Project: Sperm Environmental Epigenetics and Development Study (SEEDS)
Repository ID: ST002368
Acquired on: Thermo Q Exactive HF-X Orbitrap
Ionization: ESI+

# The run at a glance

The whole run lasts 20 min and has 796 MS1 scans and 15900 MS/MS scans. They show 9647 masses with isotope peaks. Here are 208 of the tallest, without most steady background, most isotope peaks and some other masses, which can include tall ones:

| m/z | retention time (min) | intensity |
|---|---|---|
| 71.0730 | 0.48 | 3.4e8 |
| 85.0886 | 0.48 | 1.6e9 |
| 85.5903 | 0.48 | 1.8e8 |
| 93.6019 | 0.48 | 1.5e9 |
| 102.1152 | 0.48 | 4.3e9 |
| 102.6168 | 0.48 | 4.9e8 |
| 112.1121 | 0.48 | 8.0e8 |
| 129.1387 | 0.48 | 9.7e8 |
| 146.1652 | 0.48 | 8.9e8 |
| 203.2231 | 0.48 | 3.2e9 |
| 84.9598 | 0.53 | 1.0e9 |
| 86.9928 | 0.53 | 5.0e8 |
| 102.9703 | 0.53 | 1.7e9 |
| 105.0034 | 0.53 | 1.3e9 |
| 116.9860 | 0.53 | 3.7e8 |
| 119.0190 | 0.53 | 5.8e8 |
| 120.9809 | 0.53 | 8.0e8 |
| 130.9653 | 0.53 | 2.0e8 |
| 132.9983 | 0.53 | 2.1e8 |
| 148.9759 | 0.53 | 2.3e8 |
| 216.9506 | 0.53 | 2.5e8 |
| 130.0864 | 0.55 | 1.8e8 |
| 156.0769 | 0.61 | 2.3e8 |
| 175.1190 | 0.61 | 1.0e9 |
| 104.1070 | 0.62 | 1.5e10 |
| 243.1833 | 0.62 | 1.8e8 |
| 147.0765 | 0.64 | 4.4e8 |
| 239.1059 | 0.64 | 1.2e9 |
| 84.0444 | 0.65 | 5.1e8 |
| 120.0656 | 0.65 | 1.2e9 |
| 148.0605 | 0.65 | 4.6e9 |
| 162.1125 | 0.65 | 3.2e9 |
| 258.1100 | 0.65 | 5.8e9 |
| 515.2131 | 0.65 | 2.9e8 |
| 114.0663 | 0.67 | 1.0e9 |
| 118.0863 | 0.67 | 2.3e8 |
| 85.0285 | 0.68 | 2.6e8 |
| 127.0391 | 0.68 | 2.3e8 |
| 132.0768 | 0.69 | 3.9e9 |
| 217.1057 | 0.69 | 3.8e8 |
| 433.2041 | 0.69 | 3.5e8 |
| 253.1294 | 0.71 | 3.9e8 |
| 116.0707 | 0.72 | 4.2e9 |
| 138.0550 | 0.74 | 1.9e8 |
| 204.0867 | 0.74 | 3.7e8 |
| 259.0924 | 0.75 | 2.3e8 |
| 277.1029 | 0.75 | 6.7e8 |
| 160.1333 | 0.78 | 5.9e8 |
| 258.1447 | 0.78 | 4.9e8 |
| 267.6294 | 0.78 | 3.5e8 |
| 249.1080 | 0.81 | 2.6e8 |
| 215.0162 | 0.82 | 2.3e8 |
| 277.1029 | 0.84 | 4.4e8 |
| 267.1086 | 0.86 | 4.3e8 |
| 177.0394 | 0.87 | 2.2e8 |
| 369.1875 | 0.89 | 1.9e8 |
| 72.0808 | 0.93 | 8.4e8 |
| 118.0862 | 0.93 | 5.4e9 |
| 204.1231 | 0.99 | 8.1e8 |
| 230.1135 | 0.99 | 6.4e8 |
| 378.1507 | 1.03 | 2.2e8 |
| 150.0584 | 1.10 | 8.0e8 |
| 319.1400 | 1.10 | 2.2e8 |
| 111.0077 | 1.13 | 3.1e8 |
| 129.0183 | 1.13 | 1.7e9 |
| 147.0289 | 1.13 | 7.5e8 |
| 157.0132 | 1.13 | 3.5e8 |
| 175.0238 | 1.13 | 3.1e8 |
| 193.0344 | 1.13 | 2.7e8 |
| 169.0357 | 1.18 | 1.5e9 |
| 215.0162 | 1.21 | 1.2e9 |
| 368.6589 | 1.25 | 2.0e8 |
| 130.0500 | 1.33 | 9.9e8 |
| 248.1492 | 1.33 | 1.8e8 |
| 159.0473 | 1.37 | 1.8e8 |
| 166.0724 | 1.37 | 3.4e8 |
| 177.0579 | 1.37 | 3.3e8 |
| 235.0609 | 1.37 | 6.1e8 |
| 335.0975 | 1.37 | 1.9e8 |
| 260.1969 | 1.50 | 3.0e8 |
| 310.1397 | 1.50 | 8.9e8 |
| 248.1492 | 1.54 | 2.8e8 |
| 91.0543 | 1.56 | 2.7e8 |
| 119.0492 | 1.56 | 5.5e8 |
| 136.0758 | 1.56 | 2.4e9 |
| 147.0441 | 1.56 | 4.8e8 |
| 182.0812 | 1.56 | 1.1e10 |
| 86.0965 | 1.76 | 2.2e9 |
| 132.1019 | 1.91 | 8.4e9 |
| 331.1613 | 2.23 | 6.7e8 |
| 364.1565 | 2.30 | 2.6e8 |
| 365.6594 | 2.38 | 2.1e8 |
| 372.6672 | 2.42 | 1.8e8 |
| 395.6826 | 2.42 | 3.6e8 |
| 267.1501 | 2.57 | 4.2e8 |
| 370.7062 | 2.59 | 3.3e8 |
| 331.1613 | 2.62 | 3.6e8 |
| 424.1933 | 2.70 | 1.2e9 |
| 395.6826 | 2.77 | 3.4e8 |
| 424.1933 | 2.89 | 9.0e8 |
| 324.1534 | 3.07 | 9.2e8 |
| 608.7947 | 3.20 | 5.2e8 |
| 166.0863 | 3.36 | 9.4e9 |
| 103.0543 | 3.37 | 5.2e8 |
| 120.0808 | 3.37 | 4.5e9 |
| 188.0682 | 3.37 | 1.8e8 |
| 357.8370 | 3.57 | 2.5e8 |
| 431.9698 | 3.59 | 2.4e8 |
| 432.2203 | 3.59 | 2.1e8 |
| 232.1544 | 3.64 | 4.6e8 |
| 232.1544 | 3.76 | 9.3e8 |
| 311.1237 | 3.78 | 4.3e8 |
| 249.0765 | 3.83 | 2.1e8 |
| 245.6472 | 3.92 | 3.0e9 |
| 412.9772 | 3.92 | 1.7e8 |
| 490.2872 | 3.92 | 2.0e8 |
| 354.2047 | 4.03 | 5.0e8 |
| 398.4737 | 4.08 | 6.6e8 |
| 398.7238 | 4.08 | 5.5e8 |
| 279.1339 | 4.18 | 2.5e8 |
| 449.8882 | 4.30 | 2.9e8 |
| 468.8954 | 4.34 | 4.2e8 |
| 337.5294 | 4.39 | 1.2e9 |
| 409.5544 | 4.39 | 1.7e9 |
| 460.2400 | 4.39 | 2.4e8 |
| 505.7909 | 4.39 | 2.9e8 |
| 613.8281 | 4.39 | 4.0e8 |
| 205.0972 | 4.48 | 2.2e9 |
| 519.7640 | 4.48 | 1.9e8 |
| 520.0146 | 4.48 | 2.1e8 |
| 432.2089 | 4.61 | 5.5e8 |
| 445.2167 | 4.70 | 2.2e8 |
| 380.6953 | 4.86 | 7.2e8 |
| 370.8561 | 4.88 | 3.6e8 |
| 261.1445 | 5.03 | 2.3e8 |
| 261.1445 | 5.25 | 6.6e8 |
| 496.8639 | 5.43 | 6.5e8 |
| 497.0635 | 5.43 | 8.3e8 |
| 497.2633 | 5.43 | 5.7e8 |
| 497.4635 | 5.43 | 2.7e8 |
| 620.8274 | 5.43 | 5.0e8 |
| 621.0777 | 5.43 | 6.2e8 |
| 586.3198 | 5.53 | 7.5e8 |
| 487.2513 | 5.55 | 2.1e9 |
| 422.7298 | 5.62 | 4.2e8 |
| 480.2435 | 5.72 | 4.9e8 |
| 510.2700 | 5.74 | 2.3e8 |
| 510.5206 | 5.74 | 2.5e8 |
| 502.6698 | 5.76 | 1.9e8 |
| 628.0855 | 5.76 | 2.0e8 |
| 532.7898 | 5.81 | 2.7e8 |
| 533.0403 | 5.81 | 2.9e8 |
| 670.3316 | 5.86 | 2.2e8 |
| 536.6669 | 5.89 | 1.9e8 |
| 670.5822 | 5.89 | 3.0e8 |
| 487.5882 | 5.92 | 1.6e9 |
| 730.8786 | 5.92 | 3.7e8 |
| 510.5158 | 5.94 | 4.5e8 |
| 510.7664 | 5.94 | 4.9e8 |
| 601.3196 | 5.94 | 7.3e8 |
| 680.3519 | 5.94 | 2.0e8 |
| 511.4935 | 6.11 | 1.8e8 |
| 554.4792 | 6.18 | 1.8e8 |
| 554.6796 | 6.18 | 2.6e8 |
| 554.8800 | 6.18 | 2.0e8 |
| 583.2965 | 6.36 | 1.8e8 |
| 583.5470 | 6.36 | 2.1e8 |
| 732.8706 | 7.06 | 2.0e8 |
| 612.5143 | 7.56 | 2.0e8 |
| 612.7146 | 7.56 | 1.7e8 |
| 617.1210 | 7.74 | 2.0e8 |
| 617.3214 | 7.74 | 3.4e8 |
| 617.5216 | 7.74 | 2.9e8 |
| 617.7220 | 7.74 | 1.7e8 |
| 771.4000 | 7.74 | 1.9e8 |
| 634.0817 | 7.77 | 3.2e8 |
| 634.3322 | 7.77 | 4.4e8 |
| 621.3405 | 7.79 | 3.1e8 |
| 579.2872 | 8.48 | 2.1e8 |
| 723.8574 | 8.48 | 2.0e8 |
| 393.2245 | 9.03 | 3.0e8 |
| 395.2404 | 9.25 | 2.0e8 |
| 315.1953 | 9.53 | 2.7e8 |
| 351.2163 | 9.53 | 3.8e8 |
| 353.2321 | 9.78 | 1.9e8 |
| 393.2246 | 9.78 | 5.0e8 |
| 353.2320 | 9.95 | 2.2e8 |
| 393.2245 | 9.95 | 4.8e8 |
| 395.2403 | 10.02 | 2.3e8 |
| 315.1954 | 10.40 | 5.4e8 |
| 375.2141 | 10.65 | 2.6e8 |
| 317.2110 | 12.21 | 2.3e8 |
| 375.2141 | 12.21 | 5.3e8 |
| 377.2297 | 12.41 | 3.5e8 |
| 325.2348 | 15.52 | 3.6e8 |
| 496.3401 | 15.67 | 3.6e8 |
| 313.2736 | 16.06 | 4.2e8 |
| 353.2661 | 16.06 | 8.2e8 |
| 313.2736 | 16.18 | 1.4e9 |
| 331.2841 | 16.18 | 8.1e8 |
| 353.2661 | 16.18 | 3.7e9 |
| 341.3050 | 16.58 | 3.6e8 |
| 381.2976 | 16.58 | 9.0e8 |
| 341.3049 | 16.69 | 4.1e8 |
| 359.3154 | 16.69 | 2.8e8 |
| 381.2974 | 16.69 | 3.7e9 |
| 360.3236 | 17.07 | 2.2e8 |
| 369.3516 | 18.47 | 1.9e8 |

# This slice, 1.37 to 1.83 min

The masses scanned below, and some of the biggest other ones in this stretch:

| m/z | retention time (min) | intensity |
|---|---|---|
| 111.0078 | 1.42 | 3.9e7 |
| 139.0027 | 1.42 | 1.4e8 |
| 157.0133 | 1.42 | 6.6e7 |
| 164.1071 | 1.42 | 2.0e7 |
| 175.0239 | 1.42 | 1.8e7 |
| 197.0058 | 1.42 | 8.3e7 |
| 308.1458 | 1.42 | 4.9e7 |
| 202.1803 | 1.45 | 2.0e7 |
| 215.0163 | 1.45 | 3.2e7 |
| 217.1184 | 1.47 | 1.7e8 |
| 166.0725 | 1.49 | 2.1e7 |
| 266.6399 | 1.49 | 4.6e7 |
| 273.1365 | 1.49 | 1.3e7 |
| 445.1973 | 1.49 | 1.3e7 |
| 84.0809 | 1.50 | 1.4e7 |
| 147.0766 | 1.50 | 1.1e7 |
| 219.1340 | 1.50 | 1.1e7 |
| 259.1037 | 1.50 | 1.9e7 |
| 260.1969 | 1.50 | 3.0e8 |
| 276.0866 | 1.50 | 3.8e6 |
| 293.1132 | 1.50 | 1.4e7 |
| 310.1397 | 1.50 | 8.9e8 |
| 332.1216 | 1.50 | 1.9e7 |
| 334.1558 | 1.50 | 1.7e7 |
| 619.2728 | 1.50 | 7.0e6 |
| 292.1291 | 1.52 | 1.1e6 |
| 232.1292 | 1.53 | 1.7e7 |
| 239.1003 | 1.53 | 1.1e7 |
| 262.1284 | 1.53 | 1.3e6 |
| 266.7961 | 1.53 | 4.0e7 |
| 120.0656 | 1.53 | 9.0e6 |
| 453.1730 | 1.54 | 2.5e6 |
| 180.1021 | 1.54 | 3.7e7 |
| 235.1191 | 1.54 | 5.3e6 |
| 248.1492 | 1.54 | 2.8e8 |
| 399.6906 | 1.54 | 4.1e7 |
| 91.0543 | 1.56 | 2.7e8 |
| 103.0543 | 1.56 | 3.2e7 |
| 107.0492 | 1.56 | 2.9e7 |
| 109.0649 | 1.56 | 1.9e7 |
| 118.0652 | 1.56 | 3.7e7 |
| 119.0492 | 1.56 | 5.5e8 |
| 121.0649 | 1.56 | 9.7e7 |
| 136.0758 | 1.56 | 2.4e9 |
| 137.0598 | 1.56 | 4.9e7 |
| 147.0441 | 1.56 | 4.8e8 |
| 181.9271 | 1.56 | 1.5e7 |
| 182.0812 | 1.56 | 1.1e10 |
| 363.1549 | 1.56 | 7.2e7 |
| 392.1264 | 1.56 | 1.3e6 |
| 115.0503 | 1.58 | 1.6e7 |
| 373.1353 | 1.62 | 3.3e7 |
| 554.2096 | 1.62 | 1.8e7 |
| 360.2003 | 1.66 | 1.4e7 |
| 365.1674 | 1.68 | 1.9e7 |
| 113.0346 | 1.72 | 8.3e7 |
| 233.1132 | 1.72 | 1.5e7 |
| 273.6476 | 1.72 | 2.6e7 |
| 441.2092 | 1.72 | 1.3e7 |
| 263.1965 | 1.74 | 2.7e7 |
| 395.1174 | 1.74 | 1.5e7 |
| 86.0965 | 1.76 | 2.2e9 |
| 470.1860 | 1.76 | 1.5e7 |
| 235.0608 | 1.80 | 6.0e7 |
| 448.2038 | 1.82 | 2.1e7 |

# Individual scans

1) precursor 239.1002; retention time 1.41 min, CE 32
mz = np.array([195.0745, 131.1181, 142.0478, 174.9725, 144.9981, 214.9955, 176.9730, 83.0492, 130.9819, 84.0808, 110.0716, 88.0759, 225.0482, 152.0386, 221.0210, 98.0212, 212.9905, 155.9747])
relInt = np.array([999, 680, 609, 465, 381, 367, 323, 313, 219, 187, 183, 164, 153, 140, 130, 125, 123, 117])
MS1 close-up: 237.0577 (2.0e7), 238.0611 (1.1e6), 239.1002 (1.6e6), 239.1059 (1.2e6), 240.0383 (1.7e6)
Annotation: Small ions: 131.1181 C6H15N2O+, 110.0716 C5H8N3+, 88.0759 C4H10NO+, 84.0808 C5H10N+, 83.0492 C5H7O+. Ranked ion formulas (unconfirmed): C9H16N2NaO4+, score 0.10. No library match. The spectrum may be mixed.

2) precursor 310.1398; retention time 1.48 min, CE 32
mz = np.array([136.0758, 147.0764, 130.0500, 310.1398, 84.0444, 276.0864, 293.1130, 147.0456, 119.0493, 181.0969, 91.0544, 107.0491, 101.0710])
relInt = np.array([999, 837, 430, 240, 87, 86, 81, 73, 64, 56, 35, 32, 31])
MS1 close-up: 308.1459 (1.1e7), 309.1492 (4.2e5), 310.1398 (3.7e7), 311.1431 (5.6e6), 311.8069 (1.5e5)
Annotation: The ion is C14H20N3O5+. Confidence 1.00.
Peak assignments: 84.0444 C4H6NO+; 119.0493 C8H7O+; 130.0500 C5H8NO3+; 136.0758 C8H10NO+; 147.0764 C5H11N2O3+; 181.0969 C9H13N2O2+; 293.1130 C14H17N2O5+ loss of NH3; 310.1398 precursor

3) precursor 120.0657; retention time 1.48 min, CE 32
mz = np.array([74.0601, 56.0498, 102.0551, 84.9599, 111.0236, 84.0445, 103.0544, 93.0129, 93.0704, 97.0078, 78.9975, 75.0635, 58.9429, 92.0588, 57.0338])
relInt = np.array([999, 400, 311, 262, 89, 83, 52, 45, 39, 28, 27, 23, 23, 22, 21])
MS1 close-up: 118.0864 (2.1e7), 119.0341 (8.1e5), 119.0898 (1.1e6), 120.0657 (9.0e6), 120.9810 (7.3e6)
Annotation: C4H9NO3, seen as [M+H]+. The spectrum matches threonine, OC(C)C(N)C(=O)O (MSI level 2). Could also be Homoserine (NC(CCO)C(=O)O).
Peak assignments: 56.0498 C3H6N+ loss of CH2O2 + H2O; 74.0601 C3H8NO+ loss of CH2O2; 84.0445 C4H6NO+ loss of 2 H2O; 102.0551 C4H8NO2+ loss of H2O

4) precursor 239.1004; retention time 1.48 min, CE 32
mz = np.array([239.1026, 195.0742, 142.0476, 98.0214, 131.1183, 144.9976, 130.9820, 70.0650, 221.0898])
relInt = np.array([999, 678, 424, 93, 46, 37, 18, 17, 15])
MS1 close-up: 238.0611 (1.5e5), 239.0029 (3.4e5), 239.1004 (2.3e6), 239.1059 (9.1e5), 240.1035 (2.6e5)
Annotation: Ranked ion formulas (unconfirmed): C9H16N2NaO4+, score 0.54. The first would be C9H16N2O4 as [M+Na]+. Under C9H16N2NaO4+: assigned ions: 195.0742 C7H12N2NaO3+, 142.0476 C4H9NNaO3+, 131.1183 C6H15N2O+, 98.0214 C2H5NNaO2+. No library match.

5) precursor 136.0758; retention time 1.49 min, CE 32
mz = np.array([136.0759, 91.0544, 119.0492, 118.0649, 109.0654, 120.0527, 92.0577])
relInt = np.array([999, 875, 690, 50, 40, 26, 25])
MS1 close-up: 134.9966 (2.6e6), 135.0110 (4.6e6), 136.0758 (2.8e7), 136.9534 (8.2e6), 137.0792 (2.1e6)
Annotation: The ion is C8H10NO+. May be an in-source fragment. Confidence 1.00.
Peak assignments: 91.0544 C7H7+ loss of CH3NO; 109.0654 C7H9O+ loss of HCN; 118.0649 C8H8N+ loss of H2O; 119.0492 C8H7O+ loss of NH3; 136.0759 precursor

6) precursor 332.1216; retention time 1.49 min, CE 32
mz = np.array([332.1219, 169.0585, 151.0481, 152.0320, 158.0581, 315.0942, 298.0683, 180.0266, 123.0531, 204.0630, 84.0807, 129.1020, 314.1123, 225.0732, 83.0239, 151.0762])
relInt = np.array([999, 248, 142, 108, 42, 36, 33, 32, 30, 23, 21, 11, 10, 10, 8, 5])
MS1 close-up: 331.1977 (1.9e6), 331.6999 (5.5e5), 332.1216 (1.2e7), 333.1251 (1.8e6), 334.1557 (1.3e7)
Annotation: Comes out with scan 2, and the two masses fit one molecule, C14H19N3O5, as [M+H]+ there and [M+Na]+ here. [M+Na]+ of C14H19N3O5; probably tyrosylglutamine, NC(=O)CCC(NC(=O)C(N)Cc1ccc(O)cc1)C(=O)O or a near isomer. Confidence 0.74.
Peak assignments: 84.0807 C5H10N+; 123.0531 C4H8N2NaO+; 129.1020 C6H13N2O+; 151.0481 C5H8N2NaO2+; 152.0320 C5H7NNaO3+; 158.0581 C8H9NNaO+; 169.0585 C5H10N2NaO3+; 180.0266 C6H7NNaO4+; 204.0630 C9H11NNaO3+; 225.0732 C9H14NaO5+; 314.1123 C14H17N3NaO4+ loss of H2O; 315.0942 C14H16N2NaO5+ loss of NH3; 332.1219 precursor

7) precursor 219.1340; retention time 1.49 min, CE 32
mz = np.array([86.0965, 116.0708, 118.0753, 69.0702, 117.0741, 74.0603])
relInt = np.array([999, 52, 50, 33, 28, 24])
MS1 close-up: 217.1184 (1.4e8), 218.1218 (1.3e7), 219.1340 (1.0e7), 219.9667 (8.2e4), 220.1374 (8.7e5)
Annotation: The ion is C9H19N2O4+. Confidence 1.00.
Peak assignments: 86.0965 C5H12N+; 116.0708 C5H10NO2+

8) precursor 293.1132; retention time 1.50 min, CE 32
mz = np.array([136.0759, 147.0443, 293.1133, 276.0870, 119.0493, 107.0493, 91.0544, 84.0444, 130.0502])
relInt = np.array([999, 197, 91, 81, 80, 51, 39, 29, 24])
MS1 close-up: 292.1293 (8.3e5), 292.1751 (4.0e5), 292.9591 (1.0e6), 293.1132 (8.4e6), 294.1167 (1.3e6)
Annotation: Appears at about the same time as scan 2, and the two masses fit one molecule, C14H19N3O5, as [M+H]+ there and [M+H-NH3]+ here. The ion is then C14H17N2O5+.
Peak assignments: 107.0493 C7H7O+; 119.0493 C8H7O+; 136.0759 C8H10NO+; 147.0443 C9H7O2+; 276.0870 C14H14NO5+ loss of NH3; 293.1133 precursor
Chance of each structure: NC(Cc1ccc(O)cc1)C(=O)N1C(=O)CCC1C(=O)O as [M+H]+ (in silico) (14%); tyrosylglutamic acid, NC(Cc1ccc(O)cc1)C(=O)NC(CCC(=O)O)C(=O)O as [M+H-H2O]+ (12%); none of these (74%)

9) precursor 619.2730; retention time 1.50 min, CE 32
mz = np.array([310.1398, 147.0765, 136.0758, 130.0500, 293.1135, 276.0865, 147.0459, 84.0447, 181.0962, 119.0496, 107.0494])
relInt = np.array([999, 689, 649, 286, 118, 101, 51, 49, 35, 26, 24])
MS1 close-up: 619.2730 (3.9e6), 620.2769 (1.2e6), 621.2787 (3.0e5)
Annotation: Comes out with scan 6, and together they fit one molecule, C14H19N3O5, as [M+Na]+ there and [2M+H]+ here. So this ion is probably C28H39N6O10+.
Peak assignments: 84.0447 C4H6NO+; 130.0500 C5H8NO3+; 136.0758 C8H10NO+; 147.0765 C5H11N2O3+; 276.0865 C14H14NO5+; 293.1135 C14H17N2O5+; 310.1398 C14H20N3O5+

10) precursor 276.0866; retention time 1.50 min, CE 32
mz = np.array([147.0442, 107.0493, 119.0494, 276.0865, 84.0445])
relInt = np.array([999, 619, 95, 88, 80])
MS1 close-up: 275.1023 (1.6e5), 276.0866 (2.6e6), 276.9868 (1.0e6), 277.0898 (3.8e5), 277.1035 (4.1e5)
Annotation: Comes out with scan 8, and together they fit one molecule, C14H16N2O5, as [M+H]+ there and [M+H-NH3]+ here. So this ion is probably C14H14NO5+.
Peak assignments: 84.0445 C4H6NO+; 107.0493 C7H7O+; 119.0494 C8H7O+; 147.0442 C9H7O2+; 276.0865 precursor
Chance of each structure for C14H15NO6 [M+H-H2O]+: O=C(O)CCC(NC(=O)C=Cc1ccc(O)cc1)C(=O)O (11%); O=C(O)C1CCC(=O)N1C(Cc1ccc(O)cc1)C(=O)O (in silico) (3%); none of these (86%)

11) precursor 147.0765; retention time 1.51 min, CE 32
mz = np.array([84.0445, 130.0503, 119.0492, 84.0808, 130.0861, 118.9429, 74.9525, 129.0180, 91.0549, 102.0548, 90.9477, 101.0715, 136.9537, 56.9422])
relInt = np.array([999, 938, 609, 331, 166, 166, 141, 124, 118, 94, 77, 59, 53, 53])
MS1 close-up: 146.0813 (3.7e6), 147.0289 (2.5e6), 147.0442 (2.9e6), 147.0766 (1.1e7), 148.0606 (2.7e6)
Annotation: Comes out with scan 2, whose fragments include this mass, so it may be a piece broken off in the ion source. Going by this scan only: Likely Glutamine, NC(=O)CCC(N)C(=O)O (C5H10N2O3, [M+H]+). A better scan would help confirm this. Confidence 0.88.
Peak assignments: 84.0445 C4H6NO+ loss of CH5NO2; 101.0715 C4H9N2O+ loss of CH2O2; 102.0548 C4H8NO2+ loss of CH3NO; 130.0503 C5H8NO3+ loss of NH3
Chance of each structure for C5H10N2O3 [M+H]+: Glutamine, NC(=O)CCC(N)C(=O)O (88%); none of these (12%)

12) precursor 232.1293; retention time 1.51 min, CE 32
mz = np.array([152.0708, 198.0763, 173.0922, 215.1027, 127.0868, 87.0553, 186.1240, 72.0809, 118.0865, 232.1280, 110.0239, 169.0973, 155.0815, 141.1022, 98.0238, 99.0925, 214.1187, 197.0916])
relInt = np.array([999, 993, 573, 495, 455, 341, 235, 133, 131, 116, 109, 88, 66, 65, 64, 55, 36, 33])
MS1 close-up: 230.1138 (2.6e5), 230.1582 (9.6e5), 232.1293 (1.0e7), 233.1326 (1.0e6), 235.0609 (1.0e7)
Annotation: C9H18N3O4+; most likely C9H17N3O4 as [M+H]+. No structure assigned. Confidence 0.98.
Peak assignments: 72.0809 C4H10N+; 87.0553 C3H7N2O+; 98.0238 C4H4NO2+; 99.0925 C5H11N2+; 110.0239 C5H4NO2+; 118.0865 C5H12NO2+; 127.0868 C6H11N2O+; 141.1022 C7H13N2O+ loss of C2H5NO3; 152.0708 C8H10NO2+; 155.0815 C7H11N2O2+ loss of C2H7NO2; 169.0973 C8H13N2O2+ loss of CH5NO2; 173.0922 C7H13N2O3+ loss of C2H5NO; 186.1240 C8H16N3O2+ loss of CH2O2; 215.1027 C9H15N2O4+ loss of NH3; 232.1280 precursor
Chance of each structure for C9H17N3O4 [M+H]+: Asn-Val, CC(C)C(NC(=O)C(N)CC(N)=O)C(=O)O (32%); none of these (68%)

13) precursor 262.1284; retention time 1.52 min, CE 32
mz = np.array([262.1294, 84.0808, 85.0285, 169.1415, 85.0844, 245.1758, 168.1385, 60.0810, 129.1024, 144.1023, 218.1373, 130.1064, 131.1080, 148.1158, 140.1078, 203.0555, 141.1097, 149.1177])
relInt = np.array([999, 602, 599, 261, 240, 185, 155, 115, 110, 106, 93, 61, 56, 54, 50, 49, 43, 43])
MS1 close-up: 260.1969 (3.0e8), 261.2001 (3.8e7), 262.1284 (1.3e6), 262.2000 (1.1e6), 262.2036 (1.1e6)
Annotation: Tentatively the lipid CAR 4:1;O2 (C11H19NO6, [M+H]+). Confidence 0.61. The spectrum may be mixed.
Peak assignments: 60.0810 C3H10N+; 84.0808 C5H10N+; 85.0285 C4H5O2+; 140.1078 C8H14NO+; 144.1023 C7H14NO2+; 149.1177 C7H17O3+; 203.0555 C8H11O6+ loss of C3H9N; 262.1294 precursor

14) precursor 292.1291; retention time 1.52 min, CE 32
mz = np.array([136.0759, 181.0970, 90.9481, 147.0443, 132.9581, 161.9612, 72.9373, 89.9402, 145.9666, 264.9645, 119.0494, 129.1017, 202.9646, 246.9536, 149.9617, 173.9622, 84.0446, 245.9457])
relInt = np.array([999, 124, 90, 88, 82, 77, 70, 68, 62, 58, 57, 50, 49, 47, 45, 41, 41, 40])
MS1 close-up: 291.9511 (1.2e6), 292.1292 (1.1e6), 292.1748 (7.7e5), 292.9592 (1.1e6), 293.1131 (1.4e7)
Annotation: Best ion formula, uncertain: C14H18N3O4+. Confidence 0.89. The spectrum may be mixed.
Peak assignments: 84.0446 C4H6NO+; 119.0494 C8H7O+; 129.1017 C6H13N2O+; 136.0759 C8H10NO+; 147.0443 C9H7O2+; 181.0970 C9H13N2O2+

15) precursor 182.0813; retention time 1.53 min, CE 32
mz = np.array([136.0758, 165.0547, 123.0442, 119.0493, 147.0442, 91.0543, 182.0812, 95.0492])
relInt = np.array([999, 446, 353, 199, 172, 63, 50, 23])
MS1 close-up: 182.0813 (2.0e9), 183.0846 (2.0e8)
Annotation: C9H11NO3, seen as [M+H]+. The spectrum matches Tyrosine, NC(Cc1ccc(O)cc1)C(=O)O (MSI level 2).
Peak assignments: 91.0543 C7H7+ loss of C2H5NO3; 95.0492 C6H7O+ loss of C3H5NO2; 119.0493 C8H7O+ loss of CH5NO2; 123.0442 C7H7O2+ loss of C2H5NO; 136.0758 C8H10NO+ loss of CH2O2; 147.0442 C9H7O2+ loss of H2O + NH3; 165.0547 C9H9O3+ loss of NH3; 182.0812 precursor

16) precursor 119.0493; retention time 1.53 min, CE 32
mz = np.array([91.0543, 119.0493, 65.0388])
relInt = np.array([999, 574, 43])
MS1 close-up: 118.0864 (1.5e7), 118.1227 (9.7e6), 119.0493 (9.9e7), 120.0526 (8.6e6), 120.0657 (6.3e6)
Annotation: Appears at about the same time as scan 15, which has this ion among its fragments, so it may be a piece broken off in the ion source. Going by this scan only: The ion is C8H7O+. May be an in-source fragment. Confidence 1.00.
Peak assignments: 65.0388 C5H5+ loss of C3H2O; 91.0543 C7H7+ loss of CO; 119.0493 precursor

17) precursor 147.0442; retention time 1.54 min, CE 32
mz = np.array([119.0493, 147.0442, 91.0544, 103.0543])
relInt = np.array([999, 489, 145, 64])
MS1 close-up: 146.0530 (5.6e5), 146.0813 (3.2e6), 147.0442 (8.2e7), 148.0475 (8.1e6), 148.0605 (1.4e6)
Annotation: Appears at about the same time as scan 15, which has this ion among its fragments, so it may be a piece broken off in the ion source. Without that clue: The ion is C9H7O2+. May be an in-source fragment. Confidence 1.00.
Peak assignments: 91.0544 C7H7+ loss of C2O2; 103.0543 C8H7+ loss of CO2; 119.0493 C8H7O+ loss of CO; 147.0442 precursor

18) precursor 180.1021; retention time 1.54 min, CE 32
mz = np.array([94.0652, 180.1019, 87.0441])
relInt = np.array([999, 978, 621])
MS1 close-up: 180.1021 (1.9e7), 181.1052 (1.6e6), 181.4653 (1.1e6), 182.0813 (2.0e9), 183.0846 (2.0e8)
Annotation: The ion is C10H14NO2+. Confidence 1.00.
Peak assignments: 87.0441 C4H7O2+ loss of C6H7N; 94.0652 C6H8N+ loss of C4H6O2; 180.1019 precursor

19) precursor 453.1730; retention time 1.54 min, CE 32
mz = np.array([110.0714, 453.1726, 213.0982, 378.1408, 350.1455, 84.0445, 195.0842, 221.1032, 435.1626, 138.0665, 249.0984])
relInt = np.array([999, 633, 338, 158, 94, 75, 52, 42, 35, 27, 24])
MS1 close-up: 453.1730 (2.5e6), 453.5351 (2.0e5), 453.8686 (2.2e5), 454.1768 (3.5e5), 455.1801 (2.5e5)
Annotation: C18H25N6O8+; most likely C18H24N6O8 as [M+H]+. No structure assigned. Confidence 0.93.
Peak assignments: 84.0445 C4H6NO+; 110.0714 C5H8N3+; 213.0982 C8H13N4O3+; 221.1032 C10H13N4O2+; 350.1455 C15H20N5O5+; 378.1408 C16H20N5O6+ loss of C2H5NO2; 453.1726 precursor
Chance of each structure: O=C(O)CCC(NC(=O)C1CCC(=O)N1)C(=O)NC(Cc1cnc[nH]1)C(=O)NCC(=O)O as [M+H]+ (in silico) (17%); NC(CCC(=O)O)C(=O)NC(CCC(=O)O)C(=O)NC(Cc1cnc[nH]1)C(=O)NCC(=O)O as [M+H-H2O]+ (in silico) (3%); none of these (80%)

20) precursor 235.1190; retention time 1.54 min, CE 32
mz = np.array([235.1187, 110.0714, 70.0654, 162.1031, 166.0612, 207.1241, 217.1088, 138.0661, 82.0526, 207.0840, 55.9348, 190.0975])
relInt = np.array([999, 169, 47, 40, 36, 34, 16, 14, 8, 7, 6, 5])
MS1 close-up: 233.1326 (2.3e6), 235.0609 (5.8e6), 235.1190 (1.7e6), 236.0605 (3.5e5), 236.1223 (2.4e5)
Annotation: Putatively Cyclo(his-pro) (C11H14N4O2, [M+H]+): O=C1NC(Cc2cnc[nH]2)C(=O)N2CCCC12.
Peak assignments: 70.0654 C4H8N+; 110.0714 C5H8N3+; 138.0661 C6H8N3O+ loss of C5H7NO; 162.1031 C9H12N3+ loss of C2H3NO2; 166.0612 C7H8N3O2+ loss of C4H7N; 190.0975 C10H12N3O+ loss of CH3NO; 207.1241 C10H15N4O+ loss of CO; 217.1088 C11H13N4O+ loss of H2O; 235.1187 precursor

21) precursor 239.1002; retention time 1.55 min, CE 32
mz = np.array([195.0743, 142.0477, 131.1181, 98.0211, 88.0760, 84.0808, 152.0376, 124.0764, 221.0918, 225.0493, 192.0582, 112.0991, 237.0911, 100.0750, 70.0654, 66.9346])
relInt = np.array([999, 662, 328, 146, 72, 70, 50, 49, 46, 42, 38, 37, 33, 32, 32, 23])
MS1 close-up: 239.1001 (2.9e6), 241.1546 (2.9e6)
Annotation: Ranked ion formulas (unconfirmed): C9H16N2NaO4+, score 0.52. The first would be C9H16N2O4 as [M+Na]+. Under C9H16N2NaO4+: fragment formulas: 195.0743 C7H12N2NaO3+, 142.0477 C4H9NNaO3+, 131.1181 C6H15N2O+, 124.0764 C7H10NO+, 98.0211 C2H5NNaO2+, 88.0760 C4H10NO+, 84.0808 C5H10N+. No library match.

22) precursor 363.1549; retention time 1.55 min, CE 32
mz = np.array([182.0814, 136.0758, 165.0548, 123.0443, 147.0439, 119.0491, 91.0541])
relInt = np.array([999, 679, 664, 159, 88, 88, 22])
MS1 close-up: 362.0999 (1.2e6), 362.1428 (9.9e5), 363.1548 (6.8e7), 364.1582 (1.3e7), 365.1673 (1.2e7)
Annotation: Elutes with scan 15, and the two masses fit one molecule, C9H11NO3, as [M+H]+ there and [2M+H]+ here. The ion is then C18H23N2O6+.
Peak assignments: 119.0491 C8H7O+; 123.0443 C7H7O2+; 136.0758 C8H10NO+; 147.0439 C9H7O2+; 165.0548 C9H9O3+; 182.0814 C9H12NO3+

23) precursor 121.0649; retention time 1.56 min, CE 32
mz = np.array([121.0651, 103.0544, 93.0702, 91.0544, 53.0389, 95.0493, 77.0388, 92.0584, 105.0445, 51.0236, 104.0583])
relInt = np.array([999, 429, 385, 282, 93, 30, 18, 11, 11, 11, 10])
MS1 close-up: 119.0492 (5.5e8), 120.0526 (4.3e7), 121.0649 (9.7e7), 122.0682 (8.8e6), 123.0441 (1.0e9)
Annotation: The ion is C8H9O+. May be an in-source fragment. Confidence 1.00.
Peak assignments: 53.0389 C4H5+ loss of C4H4O; 77.0388 C6H5+ loss of C2H4O; 91.0544 C7H7+ loss of CH2O; 93.0702 C7H9+ loss of CO; 95.0493 C6H7O+ loss of C2H2; 103.0544 C8H7+ loss of H2O; 121.0651 precursor

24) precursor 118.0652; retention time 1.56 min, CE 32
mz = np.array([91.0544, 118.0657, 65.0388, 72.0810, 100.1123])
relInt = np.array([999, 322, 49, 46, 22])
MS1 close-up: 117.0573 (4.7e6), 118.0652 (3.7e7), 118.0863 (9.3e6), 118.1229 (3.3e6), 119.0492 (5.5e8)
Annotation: Appears at about the same time as scan 5, and the two masses fit one molecule, C8H9NO, as [M+H]+ there and [M+H-H2O]+ here. The ion is then C8H8N+.
Peak assignments: 65.0388 C5H5+ loss of C3H3N; 91.0544 C7H7+ loss of HCN; 118.0657 precursor

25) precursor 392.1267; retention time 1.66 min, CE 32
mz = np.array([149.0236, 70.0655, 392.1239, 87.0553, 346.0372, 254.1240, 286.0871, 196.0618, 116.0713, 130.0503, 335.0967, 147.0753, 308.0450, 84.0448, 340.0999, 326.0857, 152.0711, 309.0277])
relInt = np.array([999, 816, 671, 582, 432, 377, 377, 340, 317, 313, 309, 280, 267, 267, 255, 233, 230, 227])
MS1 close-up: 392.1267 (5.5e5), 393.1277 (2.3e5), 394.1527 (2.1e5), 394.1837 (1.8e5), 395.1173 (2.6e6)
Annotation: Small ions: 152.0711 C8H10NO2+, 130.0503 C5H8NO3+, 116.0713 C5H10NO2+, 87.0553 C3H7N2O+, 84.0448 C4H6NO+, 70.0655 C4H8N+. No confident formula. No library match.

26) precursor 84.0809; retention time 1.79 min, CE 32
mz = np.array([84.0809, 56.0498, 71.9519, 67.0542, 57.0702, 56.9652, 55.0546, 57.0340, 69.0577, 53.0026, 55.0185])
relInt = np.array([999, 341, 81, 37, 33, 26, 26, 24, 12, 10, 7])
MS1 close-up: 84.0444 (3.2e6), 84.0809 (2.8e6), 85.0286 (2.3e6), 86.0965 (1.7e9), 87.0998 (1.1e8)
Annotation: Losses from the precursor: C2H4 to 56.0498. Small ions: 67.0542 C5H7+, 57.0702 C4H9+, 56.0498 C3H6N+, 55.0546 C4H7+. No confident formula. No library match. The spectrum may be mixed.

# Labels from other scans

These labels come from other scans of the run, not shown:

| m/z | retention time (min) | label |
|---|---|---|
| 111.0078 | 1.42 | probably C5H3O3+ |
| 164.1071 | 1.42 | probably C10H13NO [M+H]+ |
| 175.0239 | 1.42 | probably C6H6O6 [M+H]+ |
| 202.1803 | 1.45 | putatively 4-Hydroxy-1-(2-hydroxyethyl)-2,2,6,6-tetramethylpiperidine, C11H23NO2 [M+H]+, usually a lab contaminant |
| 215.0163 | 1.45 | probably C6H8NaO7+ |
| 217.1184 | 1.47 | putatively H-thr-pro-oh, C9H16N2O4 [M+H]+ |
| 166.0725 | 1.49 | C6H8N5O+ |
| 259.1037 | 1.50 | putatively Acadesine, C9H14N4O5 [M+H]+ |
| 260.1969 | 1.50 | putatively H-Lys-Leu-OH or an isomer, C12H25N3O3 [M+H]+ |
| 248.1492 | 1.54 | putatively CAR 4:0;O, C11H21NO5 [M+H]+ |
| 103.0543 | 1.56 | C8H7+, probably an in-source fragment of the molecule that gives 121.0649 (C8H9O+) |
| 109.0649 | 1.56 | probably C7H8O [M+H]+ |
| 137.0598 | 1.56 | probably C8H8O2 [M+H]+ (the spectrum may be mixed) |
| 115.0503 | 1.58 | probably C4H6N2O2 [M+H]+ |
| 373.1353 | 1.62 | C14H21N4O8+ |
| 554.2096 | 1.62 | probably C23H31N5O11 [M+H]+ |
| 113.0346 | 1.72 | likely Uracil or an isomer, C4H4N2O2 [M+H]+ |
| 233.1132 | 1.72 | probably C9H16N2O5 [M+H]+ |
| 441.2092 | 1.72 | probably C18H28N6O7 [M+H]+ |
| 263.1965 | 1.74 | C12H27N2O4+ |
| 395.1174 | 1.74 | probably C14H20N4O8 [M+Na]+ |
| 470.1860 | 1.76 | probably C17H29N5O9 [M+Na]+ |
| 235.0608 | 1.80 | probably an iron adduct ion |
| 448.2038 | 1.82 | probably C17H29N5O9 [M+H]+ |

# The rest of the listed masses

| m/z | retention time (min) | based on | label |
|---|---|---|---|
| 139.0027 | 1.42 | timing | probably [M+H-2H2O]+ of the molecule that gives 175.0239 (C6H6O6) |
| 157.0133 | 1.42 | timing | probably [M+H-H2O]+ of the molecule that gives 175.0239 (C6H6O6) |
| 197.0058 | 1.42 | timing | probably [M+Na]+ of the molecule that gives 175.0239 (C6H6O6) |
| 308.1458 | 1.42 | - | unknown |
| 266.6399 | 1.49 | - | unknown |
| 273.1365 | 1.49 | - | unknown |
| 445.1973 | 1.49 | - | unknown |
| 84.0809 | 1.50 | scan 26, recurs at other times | unknown (perhaps background, or a peak's tail) |
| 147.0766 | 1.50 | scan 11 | likely Glutamine, C5H10N2O3 [M+H]+ |
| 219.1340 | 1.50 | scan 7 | C9H19N2O4+ |
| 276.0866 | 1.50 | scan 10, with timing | probably [M+H-NH3]+ of the molecule that gives 293.1132 (C14H16N2O5) |
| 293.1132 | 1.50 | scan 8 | probably C14H16N2O5 [M+H]+ |
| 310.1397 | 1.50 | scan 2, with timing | probably [M+H]+ of the molecule that gives 332.1216 (likely tyrosylglutamine or an isomer) |
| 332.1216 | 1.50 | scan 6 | likely tyrosylglutamine or an isomer, C14H19N3O5 [M+Na]+ |
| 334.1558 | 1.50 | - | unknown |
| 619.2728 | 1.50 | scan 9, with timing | probably [2M+H]+ of the molecule that gives 332.1216 (likely tyrosylglutamine or an isomer) |
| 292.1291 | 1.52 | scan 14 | tentatively C14H18N3O4+ (the spectrum may be mixed) |
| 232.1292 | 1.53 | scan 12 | probably C9H17N3O4 [M+H]+ |
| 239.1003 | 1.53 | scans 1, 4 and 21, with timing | probably [M+Na]+ of the molecule that gives 217.1184 (putatively H-thr-pro-oh) |
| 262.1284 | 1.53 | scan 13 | tentatively CAR 4:1;O2, C11H19NO6 [M+H]+ (the spectrum may be mixed) |
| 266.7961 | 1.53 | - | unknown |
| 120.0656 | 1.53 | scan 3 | putatively threonine or an isomer, C4H9NO3 [M+H]+ |
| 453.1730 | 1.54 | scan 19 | probably C18H24N6O8 [M+H]+ |
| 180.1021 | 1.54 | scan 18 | C10H14NO2+ |
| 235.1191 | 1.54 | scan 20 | putatively Cyclo(his-pro), C11H14N4O2 [M+H]+ |
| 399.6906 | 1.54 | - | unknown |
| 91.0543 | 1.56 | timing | probably [M+H-H2O]+ of the molecule that gives 109.0649 (C7H8O) |
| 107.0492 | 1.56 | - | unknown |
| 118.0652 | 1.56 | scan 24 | C8H8N+ |
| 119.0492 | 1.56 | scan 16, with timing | C8H7O+, probably an in-source fragment of the molecule that gives 182.0812 (putatively Tyrosine) |
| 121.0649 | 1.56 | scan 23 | C8H9O+ |
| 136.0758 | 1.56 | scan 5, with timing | C8H10NO+, probably an in-source fragment of the molecule that gives 182.0812 (putatively Tyrosine) |
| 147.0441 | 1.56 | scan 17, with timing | C9H7O2+, probably an in-source fragment of the molecule that gives 182.0812 (putatively Tyrosine) |
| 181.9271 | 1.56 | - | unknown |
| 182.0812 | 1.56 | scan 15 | putatively Tyrosine, C9H11NO3 [M+H]+ |
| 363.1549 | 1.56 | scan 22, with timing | probably [2M+H]+ of the molecule that gives 182.0812 (putatively Tyrosine) |
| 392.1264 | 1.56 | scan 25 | unknown |
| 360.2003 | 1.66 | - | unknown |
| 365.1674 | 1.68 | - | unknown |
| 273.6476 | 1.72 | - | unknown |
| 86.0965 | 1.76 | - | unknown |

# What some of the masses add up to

- At 1.42 min, 4 masses probably come from one molecule, C6H6O6: 175.0239 [M+H]+, 197.0058 [M+Na]+, 157.0133 [M+H-H2O]+ and 139.0027 [M+H-2H2O]+.
- At 1.47 min, 2 masses probably come from one molecule, putatively H-thr-pro-oh (C9H16N2O4): 217.1184 [M+H]+ and 239.1003 [M+Na]+.
- At 1.50 min, 3 masses probably come from one molecule, likely tyrosylglutamine or an isomer (C14H19N3O5): 332.1216 [M+Na]+, 310.1397 [M+H]+ and 619.2728 [2M+H]+.
- At 1.50 min, 2 masses probably come from one molecule, C14H16N2O5: 293.1132 [M+H]+ and 276.0866 [M+H-NH3]+.
- At 1.56 min, 5 masses probably come from one molecule, putatively Tyrosine (C9H11NO3): 182.0812 [M+H]+, 363.1549 [2M+H]+, 119.0492 fragment, 136.0758 fragment and 147.0441 fragment.
- At 1.56 min, 2 masses probably come from one molecule, C7H8O: 109.0649 [M+H]+ and 91.0543 [M+H-H2O]+.